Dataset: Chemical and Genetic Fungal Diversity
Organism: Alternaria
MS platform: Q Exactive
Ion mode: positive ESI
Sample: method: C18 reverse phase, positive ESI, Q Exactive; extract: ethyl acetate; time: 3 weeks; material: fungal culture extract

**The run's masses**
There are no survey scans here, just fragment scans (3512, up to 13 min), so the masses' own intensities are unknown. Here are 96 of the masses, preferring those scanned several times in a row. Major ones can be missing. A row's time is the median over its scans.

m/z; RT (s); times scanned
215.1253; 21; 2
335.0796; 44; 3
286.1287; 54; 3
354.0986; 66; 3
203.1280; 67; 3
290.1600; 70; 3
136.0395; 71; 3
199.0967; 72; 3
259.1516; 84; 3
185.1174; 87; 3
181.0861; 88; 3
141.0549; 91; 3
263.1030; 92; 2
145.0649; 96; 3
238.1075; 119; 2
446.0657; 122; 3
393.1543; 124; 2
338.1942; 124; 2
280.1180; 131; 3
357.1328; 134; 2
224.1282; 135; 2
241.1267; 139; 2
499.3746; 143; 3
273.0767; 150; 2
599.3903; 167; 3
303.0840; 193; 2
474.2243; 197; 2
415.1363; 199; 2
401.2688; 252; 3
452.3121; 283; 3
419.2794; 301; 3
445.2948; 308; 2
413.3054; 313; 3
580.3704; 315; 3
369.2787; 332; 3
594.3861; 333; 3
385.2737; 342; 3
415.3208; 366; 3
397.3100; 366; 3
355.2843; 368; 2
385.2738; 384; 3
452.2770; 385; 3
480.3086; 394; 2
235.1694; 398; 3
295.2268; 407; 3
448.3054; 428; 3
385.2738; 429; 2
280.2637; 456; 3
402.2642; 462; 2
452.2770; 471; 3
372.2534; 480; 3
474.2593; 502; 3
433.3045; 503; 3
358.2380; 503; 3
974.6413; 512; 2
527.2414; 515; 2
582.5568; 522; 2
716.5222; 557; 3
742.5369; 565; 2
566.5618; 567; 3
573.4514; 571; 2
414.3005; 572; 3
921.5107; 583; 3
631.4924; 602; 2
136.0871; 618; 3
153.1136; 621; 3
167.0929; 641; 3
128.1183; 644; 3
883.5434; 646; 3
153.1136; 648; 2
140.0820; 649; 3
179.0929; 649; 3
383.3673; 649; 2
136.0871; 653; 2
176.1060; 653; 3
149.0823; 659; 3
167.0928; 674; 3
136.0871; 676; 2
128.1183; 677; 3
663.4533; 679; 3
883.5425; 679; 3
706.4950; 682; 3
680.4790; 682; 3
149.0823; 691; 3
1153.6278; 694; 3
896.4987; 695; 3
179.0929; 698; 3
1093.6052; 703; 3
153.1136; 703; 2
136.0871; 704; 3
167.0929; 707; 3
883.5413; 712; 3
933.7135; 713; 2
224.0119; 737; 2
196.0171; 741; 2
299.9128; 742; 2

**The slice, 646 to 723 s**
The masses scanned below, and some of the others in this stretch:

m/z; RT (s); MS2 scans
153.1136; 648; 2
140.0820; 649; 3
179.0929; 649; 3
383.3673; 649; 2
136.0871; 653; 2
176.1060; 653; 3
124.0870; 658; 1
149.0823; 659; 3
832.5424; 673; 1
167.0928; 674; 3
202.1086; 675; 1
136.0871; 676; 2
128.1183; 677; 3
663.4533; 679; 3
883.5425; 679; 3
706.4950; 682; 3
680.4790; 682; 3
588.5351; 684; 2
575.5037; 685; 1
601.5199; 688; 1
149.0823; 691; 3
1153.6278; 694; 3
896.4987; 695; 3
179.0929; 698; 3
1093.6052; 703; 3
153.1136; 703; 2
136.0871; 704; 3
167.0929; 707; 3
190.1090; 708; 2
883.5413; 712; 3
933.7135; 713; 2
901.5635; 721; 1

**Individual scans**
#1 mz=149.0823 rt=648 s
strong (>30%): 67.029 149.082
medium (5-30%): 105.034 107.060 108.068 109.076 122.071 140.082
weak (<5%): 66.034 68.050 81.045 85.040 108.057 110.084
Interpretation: The ion is C7H9N4+.
Peak formulas, by exact mass:
  67.029 C3H3N2+
  107.060 C6H7N2+
  108.057 C5H6N3+
  108.068 C6H8N2+•
  109.076 C6H9N2+
  122.071 C6H8N3+
  149.082 C7H9N4+ precursor

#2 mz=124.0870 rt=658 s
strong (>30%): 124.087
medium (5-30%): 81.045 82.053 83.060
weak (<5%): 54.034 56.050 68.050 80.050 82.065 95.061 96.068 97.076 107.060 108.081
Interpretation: The ion is C6H10N3+.
Peak formulas, by exact mass:
  54.034 C3H4N+
  56.050 C3H6N+
  68.050 C4H6N+
  80.050 C5H6N+
  81.045 C4H5N2+
  82.065 C5H8N+
  83.060 C4H7N2+
  95.061 C5H7N2+
  97.076 C5H9N2+
  107.060 C6H7N2+
  124.087 C6H10N3+ precursor

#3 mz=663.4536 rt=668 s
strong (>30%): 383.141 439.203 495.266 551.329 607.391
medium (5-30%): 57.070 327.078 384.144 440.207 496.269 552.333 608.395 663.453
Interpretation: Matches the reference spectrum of Tris(2,4-di-tert-butylphenyl)phosphate. Formula C42H63O4P, ion [M+H]+, structure CC(C)(C)c1ccc(OP(=O)(Oc2ccc(C(C)(C)C)cc2C(C)(C)C)Oc2ccc(C(C)(C)C)cc2C(C)(C)C)c(C(C)(C)C)c1. Belongs to Organic acids and derivatives > Organic phosphoric acids and derivatives.
Peak formulas, by exact mass:
  327.078 C18H16O4P+
  383.141 C22H24O4P+
  439.203 C26H32O4P+
  495.266 C30H40O4P+
  551.329 C34H48O4P+
  607.391 C38H56O4P+
  663.453 C42H64O4P+ precursor

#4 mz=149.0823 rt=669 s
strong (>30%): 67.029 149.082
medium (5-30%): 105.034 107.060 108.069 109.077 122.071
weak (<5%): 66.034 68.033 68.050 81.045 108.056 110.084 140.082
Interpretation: The ion is C7H9N4+.
Peak formulas, by exact mass:
  67.029 C3H3N2+
  107.060 C6H7N2+
  108.069 C6H8N2+•
  109.077 C6H9N2+
  122.071 C6H8N3+
  149.082 C7H9N4+ precursor

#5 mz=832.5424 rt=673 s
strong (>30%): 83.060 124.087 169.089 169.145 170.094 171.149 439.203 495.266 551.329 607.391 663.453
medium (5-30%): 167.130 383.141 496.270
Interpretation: Small ions: 171.149 C9H19N2O+, 169.145 C8H17N4+, 167.130 C8H15N4+, 124.087 C6H10N3+, 83.060 C4H7N2+. Formula: undetermined. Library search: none.

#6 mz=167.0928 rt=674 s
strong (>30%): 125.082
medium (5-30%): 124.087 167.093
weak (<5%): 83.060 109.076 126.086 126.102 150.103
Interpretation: Likely formula C7H10N4O ([M+H]+, ion C7H11N4O+). Likely class: Organonitrogen compounds.
Ranked candidates for C7H10N4O [M+H]+:
  CC(=O)Nc1nc(C)nc(C)n1 (in silico), p=0.06
  CC(=O)Nc1nnc(C)c(C)n1 (in silico), p=0.05
  N-[6-(methylamino)pyrimidin-4-yl]acetamide, CNc1cc(NC(C)=O)ncn1, p=0.04
  other, p=0.85
Peak formulas, by exact mass:
  124.087 C6H10N3+
  125.082 C5H9N4+
  167.093 C7H11N4O+ precursor

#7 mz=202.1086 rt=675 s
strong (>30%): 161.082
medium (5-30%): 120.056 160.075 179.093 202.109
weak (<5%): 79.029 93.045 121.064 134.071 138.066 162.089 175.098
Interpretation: The ion is C10H12N5+.
Peak formulas, by exact mass:
  79.029 C4H3N2+
  93.045 C5H5N2+
  120.056 C6H6N3+
  134.071 C7H8N3+
  160.075 C8H8N4+•
  161.082 C8H9N4+
  202.109 C10H12N5+ precursor

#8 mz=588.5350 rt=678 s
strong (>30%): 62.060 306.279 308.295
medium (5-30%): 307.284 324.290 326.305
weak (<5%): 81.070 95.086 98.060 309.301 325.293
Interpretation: Likely formula C38H69NO3 ([M+H]+, ion C38H70NO3+). Likely class: Fatty Acyls.
Ranked candidates for C38H69NO3 [M+H]+:
  CCCCCC=CCC=CCCCCCCCC(=O)NCCOC(=O)CCCCCCCC=CCCCCCCCC (in silico), p=0.19
  other, p=0.81
Peak formulas, by exact mass:
  62.060 C2H8NO+
  306.279 C20H36NO+
  308.295 C20H38NO+
  324.290 C20H38NO2+
  326.305 C20H40NO2+

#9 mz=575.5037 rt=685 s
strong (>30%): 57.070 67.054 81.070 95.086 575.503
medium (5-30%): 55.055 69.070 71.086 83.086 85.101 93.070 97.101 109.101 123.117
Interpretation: Likely formula C37H68O5 ([M+H-H2O]+, ion C37H67O4+). Likely class: Glycerolipids.
Peak formulas, by exact mass:
  55.055 C4H7+
  57.070 C4H9+
  67.054 C5H7+
  69.070 C5H9+
  71.086 C5H11+
  81.070 C6H9+
  83.086 C6H11+
  85.101 C6H13+
  93.070 C7H9+
  95.086 C7H11+
  97.101 C7H13+
  109.101 C8H13+
  123.117 C9H15+
  575.503 C37H67O4+ precursor

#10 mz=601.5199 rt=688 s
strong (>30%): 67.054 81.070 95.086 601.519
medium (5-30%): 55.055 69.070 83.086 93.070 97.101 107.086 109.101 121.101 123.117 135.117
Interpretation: Likely formula C39H70O5 ([M+H-H2O]+, ion C39H69O4+). Likely class: Glycerolipids.
Peak formulas, by exact mass:
  55.055 C4H7+
  67.054 C5H7+
  69.070 C5H9+
  81.070 C6H9+
  83.086 C6H11+
  93.070 C7H9+
  95.086 C7H11+
  97.101 C7H13+
  107.086 C8H11+
  109.101 C8H13+
  121.101 C9H13+
  123.117 C9H15+
  135.117 C10H15+
  601.519 C39H69O4+ precursor

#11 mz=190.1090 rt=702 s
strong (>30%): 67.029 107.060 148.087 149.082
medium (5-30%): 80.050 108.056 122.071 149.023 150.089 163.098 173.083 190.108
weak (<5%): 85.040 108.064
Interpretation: The ion is C9H12N5+.
Peak formulas, by exact mass:
  67.029 C3H3N2+
  80.050 C5H6N+
  107.060 C6H7N2+
  108.056 C5H6N3+
  122.071 C6H8N3+
  148.087 C8H10N3+
  149.082 C7H9N4+
  163.098 C8H11N4+
  173.083 C9H9N4+
  190.108 C9H12N5+ precursor

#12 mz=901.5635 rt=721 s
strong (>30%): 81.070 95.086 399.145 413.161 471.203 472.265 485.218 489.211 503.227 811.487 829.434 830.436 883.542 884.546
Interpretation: Small ions: 95.086 C7H11+, 81.070 C6H9+. Formula: undetermined. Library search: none.

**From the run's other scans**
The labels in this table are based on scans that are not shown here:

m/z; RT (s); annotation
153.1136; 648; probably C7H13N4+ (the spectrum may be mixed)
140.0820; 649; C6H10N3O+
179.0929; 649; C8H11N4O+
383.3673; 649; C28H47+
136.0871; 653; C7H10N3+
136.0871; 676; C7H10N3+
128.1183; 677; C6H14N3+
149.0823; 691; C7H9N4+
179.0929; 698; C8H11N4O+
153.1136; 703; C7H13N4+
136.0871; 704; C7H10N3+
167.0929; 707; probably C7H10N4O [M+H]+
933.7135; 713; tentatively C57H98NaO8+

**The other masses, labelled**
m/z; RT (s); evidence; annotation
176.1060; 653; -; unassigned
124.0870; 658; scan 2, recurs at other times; C6H10N3+ (perhaps background, or a peak's tail)
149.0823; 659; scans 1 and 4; C7H9N4+
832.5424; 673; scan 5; unassigned
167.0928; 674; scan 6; probably C7H10N4O [M+H]+
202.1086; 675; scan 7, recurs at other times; C10H12N5+ (perhaps background, or a peak's tail)
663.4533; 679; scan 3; putatively Tris(2,4-di-tert-butylphenyl)phosphate, C42H63O4P [M+H]+, usually a lab contaminant
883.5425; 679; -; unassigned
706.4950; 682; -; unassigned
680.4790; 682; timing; probably [M+NH4]+ of the molecule that gives 663.4533 (putatively Tris(2,4-di-tert-butylphenyl)phosphate), usually a lab contaminant
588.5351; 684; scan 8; probably C38H69NO3 [M+H]+
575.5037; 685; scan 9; probably C37H68O5 [M+H-H2O]+
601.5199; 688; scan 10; probably C39H70O5 [M+H-H2O]+
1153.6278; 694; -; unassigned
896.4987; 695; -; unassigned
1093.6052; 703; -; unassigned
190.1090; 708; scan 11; C9H12N5+
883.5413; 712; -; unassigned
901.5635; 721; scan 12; unassigned

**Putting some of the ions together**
- At 679 s, 2 masses probably come from one molecule, putatively Tris(2,4-di-tert-butylphenyl)phosphate (C42H63O4P), usually a lab contaminant: 663.4533 [M+H]+ and 680.4790 [M+NH4]+.